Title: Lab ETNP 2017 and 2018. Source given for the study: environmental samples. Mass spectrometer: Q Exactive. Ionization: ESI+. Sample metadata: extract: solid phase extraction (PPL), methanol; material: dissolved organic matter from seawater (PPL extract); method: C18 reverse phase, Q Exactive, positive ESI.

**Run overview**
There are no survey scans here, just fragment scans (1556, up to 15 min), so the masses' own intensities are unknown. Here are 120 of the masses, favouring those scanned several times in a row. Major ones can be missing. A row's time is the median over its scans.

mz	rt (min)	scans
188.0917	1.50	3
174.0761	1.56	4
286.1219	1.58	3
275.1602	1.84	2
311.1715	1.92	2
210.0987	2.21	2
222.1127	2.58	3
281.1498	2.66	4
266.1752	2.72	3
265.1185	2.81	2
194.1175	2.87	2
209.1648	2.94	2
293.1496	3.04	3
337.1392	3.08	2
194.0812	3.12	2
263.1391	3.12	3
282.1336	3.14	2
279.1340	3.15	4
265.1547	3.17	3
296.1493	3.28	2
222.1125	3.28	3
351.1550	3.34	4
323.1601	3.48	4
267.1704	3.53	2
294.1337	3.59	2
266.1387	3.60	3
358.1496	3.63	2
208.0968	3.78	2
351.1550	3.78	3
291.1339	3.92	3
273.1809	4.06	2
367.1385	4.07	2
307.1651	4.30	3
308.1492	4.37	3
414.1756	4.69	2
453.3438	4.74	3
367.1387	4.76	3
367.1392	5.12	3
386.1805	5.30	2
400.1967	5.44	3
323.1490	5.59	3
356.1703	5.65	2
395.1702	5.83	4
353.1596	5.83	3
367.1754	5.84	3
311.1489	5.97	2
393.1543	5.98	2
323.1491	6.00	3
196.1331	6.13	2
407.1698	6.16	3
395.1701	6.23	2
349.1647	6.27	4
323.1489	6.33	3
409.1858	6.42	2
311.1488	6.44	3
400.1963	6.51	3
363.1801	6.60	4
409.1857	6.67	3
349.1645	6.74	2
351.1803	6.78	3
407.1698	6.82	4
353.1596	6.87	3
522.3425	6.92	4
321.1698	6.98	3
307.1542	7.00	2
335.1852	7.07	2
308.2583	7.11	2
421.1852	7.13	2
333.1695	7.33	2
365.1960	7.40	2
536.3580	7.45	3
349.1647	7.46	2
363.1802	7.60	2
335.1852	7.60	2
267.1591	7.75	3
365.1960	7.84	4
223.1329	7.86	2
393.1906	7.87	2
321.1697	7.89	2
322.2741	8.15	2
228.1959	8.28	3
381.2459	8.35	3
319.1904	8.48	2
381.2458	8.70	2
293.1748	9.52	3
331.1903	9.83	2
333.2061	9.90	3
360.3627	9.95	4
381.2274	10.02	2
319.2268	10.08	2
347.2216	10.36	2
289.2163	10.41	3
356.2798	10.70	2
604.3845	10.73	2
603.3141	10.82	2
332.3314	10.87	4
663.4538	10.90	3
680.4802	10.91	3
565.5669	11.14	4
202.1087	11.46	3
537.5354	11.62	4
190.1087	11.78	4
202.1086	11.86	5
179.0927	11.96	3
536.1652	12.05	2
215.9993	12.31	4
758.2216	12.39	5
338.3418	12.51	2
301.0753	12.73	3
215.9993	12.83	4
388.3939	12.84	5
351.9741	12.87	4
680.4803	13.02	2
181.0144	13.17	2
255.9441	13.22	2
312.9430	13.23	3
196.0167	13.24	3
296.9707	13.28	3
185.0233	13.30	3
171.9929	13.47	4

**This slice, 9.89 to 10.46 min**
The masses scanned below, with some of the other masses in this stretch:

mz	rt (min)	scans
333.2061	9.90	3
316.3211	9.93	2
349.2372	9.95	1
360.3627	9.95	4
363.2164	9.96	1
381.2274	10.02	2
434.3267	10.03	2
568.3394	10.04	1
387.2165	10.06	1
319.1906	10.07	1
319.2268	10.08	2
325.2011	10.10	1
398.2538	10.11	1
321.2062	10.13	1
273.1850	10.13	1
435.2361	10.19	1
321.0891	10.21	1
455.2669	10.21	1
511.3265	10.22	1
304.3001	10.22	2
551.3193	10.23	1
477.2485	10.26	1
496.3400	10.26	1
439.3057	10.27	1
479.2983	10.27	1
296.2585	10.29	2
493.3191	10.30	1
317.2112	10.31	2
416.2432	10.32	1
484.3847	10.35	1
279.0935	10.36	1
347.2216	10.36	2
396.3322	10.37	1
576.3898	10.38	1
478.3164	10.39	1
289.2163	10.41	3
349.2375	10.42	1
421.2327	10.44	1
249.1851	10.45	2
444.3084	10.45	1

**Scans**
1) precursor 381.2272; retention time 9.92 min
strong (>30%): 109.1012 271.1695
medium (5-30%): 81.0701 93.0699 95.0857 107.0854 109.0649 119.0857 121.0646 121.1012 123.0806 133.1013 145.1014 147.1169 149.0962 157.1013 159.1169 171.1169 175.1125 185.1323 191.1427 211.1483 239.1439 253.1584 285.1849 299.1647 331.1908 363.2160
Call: The ion is C21H33O6+.
Peak assignments:
m/z 81.0701 C6H9+
m/z 93.0699 C7H9+
m/z 95.0857 C7H11+
m/z 107.0854 C8H11+
m/z 109.0649 C7H9O+
m/z 109.1012 C8H13+
m/z 119.0857 C9H11+
m/z 121.0646 C8H9O+
m/z 121.1012 C9H13+
m/z 123.0806 C8H11O+
m/z 133.1013 C10H13+
m/z 145.1014 C11H13+
m/z 147.1169 C11H15+
m/z 149.0962 C10H13O+
m/z 157.1013 C12H13+
m/z 159.1169 C12H15+
m/z 171.1169 C13H15+
m/z 175.1125 C12H15O+
m/z 185.1323 C14H17+
m/z 191.1427 C13H19O+
m/z 253.1584 C18H21O+
m/z 271.1695 C18H23O2+
m/z 285.1849 C19H25O2+
m/z 299.1647 C19H23O3+
m/z 331.1908 C20H27O4+
m/z 363.2160 C21H31O5+

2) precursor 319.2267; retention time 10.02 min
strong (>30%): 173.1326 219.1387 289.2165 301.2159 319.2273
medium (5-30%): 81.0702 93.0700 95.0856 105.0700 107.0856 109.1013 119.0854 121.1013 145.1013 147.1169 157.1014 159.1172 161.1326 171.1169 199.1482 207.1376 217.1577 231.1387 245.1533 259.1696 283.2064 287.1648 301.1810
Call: The ion is C20H31O3+.
Peak assignments:
m/z 81.0702 C6H9+
m/z 93.0700 C7H9+
m/z 95.0856 C7H11+
m/z 105.0700 C8H9+
m/z 107.0856 C8H11+
m/z 109.1013 C8H13+
m/z 119.0854 C9H11+
m/z 121.1013 C9H13+
m/z 145.1013 C11H13+
m/z 147.1169 C11H15+
m/z 157.1014 C12H13+
m/z 159.1172 C12H15+
m/z 161.1326 C12H17+
m/z 171.1169 C13H15+
m/z 173.1326 C13H17+
m/z 199.1482 C15H19+
m/z 207.1376 C13H19O2+
m/z 219.1387 C14H19O2+
m/z 231.1387 C15H19O2+
m/z 245.1533 C16H21O2+
m/z 259.1696 C17H23O2+
m/z 283.2064 C20H27O+
m/z 289.2165 C19H29O2+
m/z 301.2159 C20H29O2+
m/z 319.2273 C20H31O3+ (precursor)

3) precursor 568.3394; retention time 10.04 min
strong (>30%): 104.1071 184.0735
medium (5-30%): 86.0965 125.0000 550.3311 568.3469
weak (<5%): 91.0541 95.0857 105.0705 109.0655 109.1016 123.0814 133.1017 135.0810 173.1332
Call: lysophosphatidylcholine; LPC 22:6; C30H50NO7P; [M+H]+.
Peak assignments:
m/z 86.0965 C5H12N+
m/z 104.1071 C5H14NO+
m/z 125.0000 C2H6O4P+
m/z 184.0735 C5H15NO4P+
m/z 550.3311 C30H49NO6P+
m/z 568.3469 C30H51NO7P+ (precursor)

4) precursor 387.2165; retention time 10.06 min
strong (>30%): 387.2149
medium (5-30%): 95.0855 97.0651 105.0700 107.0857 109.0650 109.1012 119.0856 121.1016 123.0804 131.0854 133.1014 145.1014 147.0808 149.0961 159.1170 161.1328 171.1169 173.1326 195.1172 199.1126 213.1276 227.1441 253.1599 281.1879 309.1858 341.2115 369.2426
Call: The ion is C23H31O5+.
Peak assignments:
m/z 95.0855 C7H11+
m/z 97.0651 C6H9O+
m/z 105.0700 C8H9+
m/z 107.0857 C8H11+
m/z 109.0650 C7H9O+
m/z 109.1012 C8H13+
m/z 119.0856 C9H11+
m/z 121.1016 C9H13+
m/z 123.0804 C8H11O+
m/z 131.0854 C10H11+
m/z 133.1014 C10H13+
m/z 145.1014 C11H13+
m/z 147.0808 C10H11O+
m/z 149.0961 C10H13O+
m/z 159.1170 C12H15+
m/z 161.1328 C12H17+
m/z 171.1169 C13H15+
m/z 173.1326 C13H17+
m/z 195.1172 C15H15+
m/z 199.1126 C14H15O+
m/z 213.1276 C15H17O+
m/z 227.1441 C16H19O+
m/z 253.1599 C18H21O+
m/z 309.1858 C21H25O2+
m/z 341.2115 C22H29O3+
m/z 387.2149 C23H31O5+ (precursor)

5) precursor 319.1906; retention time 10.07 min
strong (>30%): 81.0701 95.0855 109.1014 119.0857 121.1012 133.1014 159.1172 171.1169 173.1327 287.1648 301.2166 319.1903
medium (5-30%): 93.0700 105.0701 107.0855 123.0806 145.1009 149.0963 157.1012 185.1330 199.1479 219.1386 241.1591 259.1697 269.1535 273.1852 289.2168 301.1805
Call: The ion is C19H27O4+.
Peak assignments:
m/z 81.0701 C6H9+
m/z 93.0700 C7H9+
m/z 95.0855 C7H11+
m/z 105.0701 C8H9+
m/z 107.0855 C8H11+
m/z 109.1014 C8H13+
m/z 119.0857 C9H11+
m/z 121.1012 C9H13+
m/z 123.0806 C8H11O+
m/z 133.1014 C10H13+
m/z 145.1009 C11H13+
m/z 149.0963 C10H13O+
m/z 157.1012 C12H13+
m/z 159.1172 C12H15+
m/z 171.1169 C13H15+
m/z 173.1327 C13H17+
m/z 185.1330 C14H17+
m/z 199.1479 C15H19+
m/z 219.1386 C14H19O2+
m/z 241.1591 C17H21O+
m/z 259.1697 C17H23O2+
m/z 269.1535 C18H21O2+
m/z 273.1852 C18H25O2+
m/z 287.1648 C18H23O3+
m/z 301.1805 C19H25O3+
m/z 319.1903 C19H27O4+ (precursor)

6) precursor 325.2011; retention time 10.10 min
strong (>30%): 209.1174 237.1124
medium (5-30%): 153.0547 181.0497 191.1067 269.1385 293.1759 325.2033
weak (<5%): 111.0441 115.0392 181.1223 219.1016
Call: C18H29O5+; most likely C18H28O5 as [M+H]+. No structure assigned.
Peak assignments:
m/z 111.0441 C6H7O2+
m/z 153.0547 C8H9O3+
m/z 181.0497 C9H9O4+
m/z 191.1067 C12H15O2+
m/z 209.1174 C12H17O3+
m/z 237.1124 C13H17O4+
m/z 269.1385 C14H21O5+
m/z 293.1759 C17H25O4+
m/z 325.2033 C18H29O5+ (precursor)

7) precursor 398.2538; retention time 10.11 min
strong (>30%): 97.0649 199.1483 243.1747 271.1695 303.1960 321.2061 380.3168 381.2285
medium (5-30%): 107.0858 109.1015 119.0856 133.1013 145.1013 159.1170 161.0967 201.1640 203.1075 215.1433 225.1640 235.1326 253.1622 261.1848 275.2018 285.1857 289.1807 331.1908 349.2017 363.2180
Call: C21H36NO6+; most likely C21H32O6 as [M+NH4]+. No structure assigned.
Peak assignments:
m/z 97.0649 C6H9O+
m/z 107.0858 C8H11+
m/z 109.1015 C8H13+
m/z 119.0856 C9H11+
m/z 133.1013 C10H13+
m/z 145.1013 C11H13+
m/z 159.1170 C12H15+
m/z 161.0967 C11H13O+
m/z 199.1483 C15H19+
m/z 201.1640 C15H21+
m/z 203.1075 C13H15O2+
m/z 215.1433 C15H19O+
m/z 235.1326 C14H19O3+
m/z 261.1848 C17H25O2+
m/z 271.1695 C18H23O2+
m/z 285.1857 C19H25O2+
m/z 289.1807 C18H25O3+
m/z 303.1960 C19H27O3+
m/z 321.2061 C19H29O4+
m/z 331.1908 C20H27O4+
m/z 349.2017 C20H29O5+
m/z 381.2285 C21H33O6+

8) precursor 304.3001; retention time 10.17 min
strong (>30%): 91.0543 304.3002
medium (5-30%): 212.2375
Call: [M]+ of C21H38N: Benzododecinium, CCCCCCCCCCCC[N+](C)(C)Cc1ccccc1, or an isomer much like it. Class: Benzene and substituted derivatives.
Peak assignments:
m/z 91.0543 C7H7+
m/z 212.2375 C14H30N+
m/z 304.3002 C21H38N+ (precursor)

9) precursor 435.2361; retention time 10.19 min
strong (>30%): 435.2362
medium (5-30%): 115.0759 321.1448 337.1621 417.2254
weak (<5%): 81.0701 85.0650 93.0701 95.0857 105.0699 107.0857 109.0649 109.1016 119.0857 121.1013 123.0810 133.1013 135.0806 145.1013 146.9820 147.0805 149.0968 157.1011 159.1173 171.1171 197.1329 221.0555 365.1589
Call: Best ion formula, uncertain: C22H36NaO7+. Another ion of the same compound would help confirm this.
Peak assignments:
m/z 81.0701 C6H9+
m/z 85.0650 C5H9O+
m/z 93.0701 C7H9+
m/z 95.0857 C7H11+
m/z 105.0699 C8H9+
m/z 107.0857 C8H11+
m/z 109.0649 C7H9O+
m/z 109.1016 C8H13+
m/z 115.0759 C6H11O2+
m/z 119.0857 C9H11+
m/z 121.1013 C9H13+
m/z 123.0810 C8H11O+
m/z 133.1013 C10H13+
m/z 135.0806 C9H11O+
m/z 145.1013 C11H13+
m/z 147.0805 C10H11O+
m/z 149.0968 C10H13O+
m/z 157.1011 C12H13+
m/z 159.1173 C12H15+
m/z 171.1171 C13H15+
m/z 197.1329 C15H17+
m/z 337.1621 C16H26NaO6+
m/z 417.2254 C22H34NaO6+
m/z 435.2362 C22H36NaO7+ (precursor)

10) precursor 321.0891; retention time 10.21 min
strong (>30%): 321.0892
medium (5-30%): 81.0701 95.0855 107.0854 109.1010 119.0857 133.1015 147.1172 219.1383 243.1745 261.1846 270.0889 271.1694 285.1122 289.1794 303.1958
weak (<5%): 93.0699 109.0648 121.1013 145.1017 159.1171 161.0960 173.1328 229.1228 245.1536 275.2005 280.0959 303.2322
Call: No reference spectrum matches. No formula scored well. Precursor loses HCl to 285.1122. Fragments with one fitting formula: 173.1328 C13H17+, 159.1171 C12H15+, 147.1172 C11H15+, 145.1017 C11H13+, 133.1015 C10H13+, 121.1013 C9H13+, 119.0857 C9H11+, 109.1010 C8H13+, 109.0648 C7H9O+, 107.0854 C8H11+, 95.0855 C7H11+, 93.0699 C7H9+, 81.0701 C6H9+.

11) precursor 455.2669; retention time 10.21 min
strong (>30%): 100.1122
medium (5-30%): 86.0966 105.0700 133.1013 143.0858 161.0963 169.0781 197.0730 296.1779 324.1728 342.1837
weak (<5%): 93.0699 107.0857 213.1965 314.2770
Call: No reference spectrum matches. No formula scored well. Fragments with one fitting formula: 143.0858 C11H11+, 133.1013 C10H13+, 105.0700 C8H9+, 100.1122 C6H14N+, 86.0966 C5H12N+.

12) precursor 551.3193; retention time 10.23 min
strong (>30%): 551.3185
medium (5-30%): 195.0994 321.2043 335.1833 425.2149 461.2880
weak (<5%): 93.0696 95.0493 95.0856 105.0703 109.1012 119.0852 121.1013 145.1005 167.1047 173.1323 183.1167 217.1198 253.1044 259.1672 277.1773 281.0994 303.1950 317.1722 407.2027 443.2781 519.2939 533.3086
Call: C28H48NaO9+; most likely C28H48O9 as [M+Na]+. No structure assigned.
Peak assignments:
m/z 93.0696 C7H9+
m/z 95.0493 C6H7O+
m/z 95.0856 C7H11+
m/z 105.0703 C8H9+
m/z 109.1012 C8H13+
m/z 119.0852 C9H11+
m/z 121.1013 C9H13+
m/z 145.1005 C11H13+
m/z 167.1047 C8H16NaO2+
m/z 173.1323 C13H17+
m/z 183.1167 C14H15+
m/z 195.0994 C9H16NaO3+
m/z 217.1198 C12H18NaO2+
m/z 253.1044 C11H18NaO5+
m/z 259.1672 C15H24NaO2+
m/z 277.1773 C15H26NaO3+
m/z 281.0994 C12H18NaO6+
m/z 303.1950 C19H27O3+
m/z 317.1722 C17H26NaO4+
m/z 321.2043 C17H30NaO4+
m/z 335.1833 C17H28NaO5+
m/z 425.2149 C20H34NaO8+
m/z 443.2781 C25H40NaO5+
m/z 461.2880 C25H42NaO6+
m/z 519.2939 C27H44NaO8+
m/z 533.3086 C28H46NaO8+
m/z 551.3185 C28H48NaO9+ (precursor)

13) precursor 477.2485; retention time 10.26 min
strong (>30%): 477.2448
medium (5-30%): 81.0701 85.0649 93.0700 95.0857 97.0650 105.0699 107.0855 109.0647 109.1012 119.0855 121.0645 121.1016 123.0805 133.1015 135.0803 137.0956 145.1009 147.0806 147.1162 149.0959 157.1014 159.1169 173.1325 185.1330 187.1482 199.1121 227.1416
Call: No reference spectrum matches. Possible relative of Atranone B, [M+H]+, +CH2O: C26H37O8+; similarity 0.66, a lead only. Ranked ion formulas (unconfirmed): C26H37O8+, score 0.81. The first would be C26H36O8 as [M+H]+. Under C26H37O8+: assigned product ions: 199.1121 C14H15O+, 187.1482 C14H19+, 185.1330 C14H17+, 173.1325 C13H17+, 159.1169 C12H15+, 157.1014 C12H13+, 149.0959 C10H13O+, 147.1162 C11H15+, 147.0806 C10H11O+, 145.1009 C11H13+, 137.0956 C9H13O+, 135.0803 C9H11O+, 133.1015 C10H13+, 123.0805 C8H11O+, 121.1016 C9H13+, 121.0645 C8H9O+, 119.0855 C9H11+, 109.1012 C8H13+, 109.0647 C7H9O+, 107.0855 C8H11+, 105.0699 C8H9+, 97.0650 C6H9O+, 95.0857 C7H11+, 93.0700 C7H9+, 85.0649 C5H9O+, 81.0701 C6H9+.

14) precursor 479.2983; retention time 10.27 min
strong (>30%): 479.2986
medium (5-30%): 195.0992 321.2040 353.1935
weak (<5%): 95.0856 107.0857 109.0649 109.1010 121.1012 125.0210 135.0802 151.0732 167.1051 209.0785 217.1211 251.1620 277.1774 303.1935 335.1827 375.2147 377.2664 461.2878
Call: C25H44NaO7+; most likely C25H44O7 as [M+Na]+. No structure assigned.
Peak assignments:
m/z 195.0992 C9H16NaO3+
m/z 251.1620 C13H24NaO3+
m/z 277.1774 C15H26NaO3+
m/z 303.1935 C17H28NaO3+
m/z 321.2040 C17H30NaO4+
m/z 335.1827 C17H28NaO5+
m/z 353.1935 C17H30NaO6+
m/z 375.2147 C20H32NaO5+
m/z 377.2664 C21H38NaO4+
m/z 461.2878 C25H42NaO6+
m/z 479.2986 C25H44NaO7+ (precursor)

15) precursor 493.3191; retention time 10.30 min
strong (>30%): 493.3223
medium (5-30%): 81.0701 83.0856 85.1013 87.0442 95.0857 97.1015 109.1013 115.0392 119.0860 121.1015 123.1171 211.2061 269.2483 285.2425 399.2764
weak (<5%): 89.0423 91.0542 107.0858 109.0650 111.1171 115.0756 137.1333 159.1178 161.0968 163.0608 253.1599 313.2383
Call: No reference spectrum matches. Ranked ion formulas (unconfirmed): C25H49O7S+, score 0.13. Fragments with one fitting formula: 123.1171 C9H15+, 121.1015 C9H13+, 119.0860 C9H11+, 115.0756 C6H11O2+, 115.0392 C5H7O3+, 111.1171 C8H15+, 109.1013 C8H13+, 109.0650 C7H9O+, 107.0858 C8H11+, 97.1015 C7H13+, 95.0857 C7H11+, 91.0542 C7H7+, 87.0442 C4H7O2+, 85.1013 C6H13+, 83.0856 C6H11+, 81.0701 C6H9+.

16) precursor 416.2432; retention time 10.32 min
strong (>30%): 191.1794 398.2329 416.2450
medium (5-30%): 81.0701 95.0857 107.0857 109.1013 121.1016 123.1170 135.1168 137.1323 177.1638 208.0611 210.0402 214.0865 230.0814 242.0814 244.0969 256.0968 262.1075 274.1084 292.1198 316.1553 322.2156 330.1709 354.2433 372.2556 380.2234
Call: The ion is C24H34NO5+.
Peak assignments:
m/z 81.0701 C6H9+
m/z 95.0857 C7H11+
m/z 107.0857 C8H11+
m/z 109.1013 C8H13+
m/z 121.1016 C9H13+
m/z 123.1170 C9H15+
m/z 135.1168 C10H15+
m/z 137.1323 C10H17+
m/z 177.1638 C13H21+
m/z 191.1794 C14H23+
m/z 208.0611 C10H10NO4+
m/z 210.0402 C9H8NO5+
m/z 214.0865 C13H12NO2+
m/z 230.0814 C13H12NO3+
m/z 242.0814 C14H12NO3+
m/z 244.0969 C14H14NO3+
m/z 256.0968 C15H14NO3+
m/z 262.1075 C14H16NO4+
m/z 274.1084 C15H16NO4+
m/z 316.1553 C18H22NO4+
m/z 330.1709 C19H24NO4+
m/z 354.2433 C23H32NO2+
m/z 380.2234 C24H30NO3+
m/z 398.2329 C24H32NO4+
m/z 416.2450 C24H34NO5+ (precursor)

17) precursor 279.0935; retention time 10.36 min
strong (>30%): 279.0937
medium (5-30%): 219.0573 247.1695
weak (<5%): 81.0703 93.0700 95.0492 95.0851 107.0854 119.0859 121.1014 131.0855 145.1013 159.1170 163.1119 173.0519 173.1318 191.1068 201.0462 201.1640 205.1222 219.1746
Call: The ion is C18H16OP+.

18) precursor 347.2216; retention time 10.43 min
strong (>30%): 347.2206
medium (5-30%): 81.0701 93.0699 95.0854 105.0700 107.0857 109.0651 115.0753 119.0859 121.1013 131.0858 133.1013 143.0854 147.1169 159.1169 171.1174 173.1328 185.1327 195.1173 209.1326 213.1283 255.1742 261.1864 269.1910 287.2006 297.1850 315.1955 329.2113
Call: The ion is C21H31O4+.
Peak assignments:
m/z 81.0701 C6H9+
m/z 93.0699 C7H9+
m/z 95.0854 C7H11+
m/z 105.0700 C8H9+
m/z 107.0857 C8H11+
m/z 109.0651 C7H9O+
m/z 115.0753 C6H11O2+
m/z 119.0859 C9H11+
m/z 121.1013 C9H13+
m/z 131.0858 C10H11+
m/z 133.1013 C10H13+
m/z 143.0854 C11H11+
m/z 147.1169 C11H15+
m/z 159.1169 C12H15+
m/z 171.1174 C13H15+
m/z 173.1328 C13H17+
m/z 185.1327 C14H17+
m/z 213.1283 C15H17O+
m/z 255.1742 C18H23O+
m/z 269.1910 C19H25O+
m/z 287.2006 C19H27O2+
m/z 297.1850 C20H25O2+
m/z 315.1955 C20H27O3+
m/z 329.2113 C21H29O3+
m/z 347.2206 C21H31O4+ (precursor)

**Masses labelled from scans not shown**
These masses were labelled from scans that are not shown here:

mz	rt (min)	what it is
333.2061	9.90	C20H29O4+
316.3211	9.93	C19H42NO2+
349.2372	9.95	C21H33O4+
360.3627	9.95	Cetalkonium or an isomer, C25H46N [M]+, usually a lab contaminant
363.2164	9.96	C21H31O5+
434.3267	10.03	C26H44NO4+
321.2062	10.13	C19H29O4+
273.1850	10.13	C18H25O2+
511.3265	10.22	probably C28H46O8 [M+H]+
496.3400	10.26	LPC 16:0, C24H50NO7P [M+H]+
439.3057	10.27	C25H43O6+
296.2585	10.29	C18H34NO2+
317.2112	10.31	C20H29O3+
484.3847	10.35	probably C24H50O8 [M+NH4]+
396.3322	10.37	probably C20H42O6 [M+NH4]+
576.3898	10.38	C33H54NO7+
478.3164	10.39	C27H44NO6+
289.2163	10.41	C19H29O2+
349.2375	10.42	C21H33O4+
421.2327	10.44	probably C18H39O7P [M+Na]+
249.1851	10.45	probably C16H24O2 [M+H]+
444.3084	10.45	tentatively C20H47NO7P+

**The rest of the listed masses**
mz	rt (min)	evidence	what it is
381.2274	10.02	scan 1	C21H33O6+
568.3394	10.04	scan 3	LPC 22:6, C30H50NO7P [M+H]+
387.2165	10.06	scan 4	C23H31O5+
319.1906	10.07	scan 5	C19H27O4+
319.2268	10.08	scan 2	C20H31O3+
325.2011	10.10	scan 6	probably C18H28O5 [M+H]+
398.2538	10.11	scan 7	probably C21H32O6 [M+NH4]+
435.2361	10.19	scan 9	tentatively C22H36NaO7+
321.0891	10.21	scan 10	no label
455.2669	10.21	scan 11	no label
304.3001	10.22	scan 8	Benzododecinium or an isomer, C21H38N [M]+, usually a lab contaminant
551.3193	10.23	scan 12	probably C28H48O9 [M+Na]+
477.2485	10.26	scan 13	no label
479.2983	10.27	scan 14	probably C25H44O7 [M+Na]+
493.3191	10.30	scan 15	no label
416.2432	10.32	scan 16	C24H34NO5+
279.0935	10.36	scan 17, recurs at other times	probably C18H16OP+ (perhaps background, or a peak's tail)
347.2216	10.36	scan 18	C21H31O4+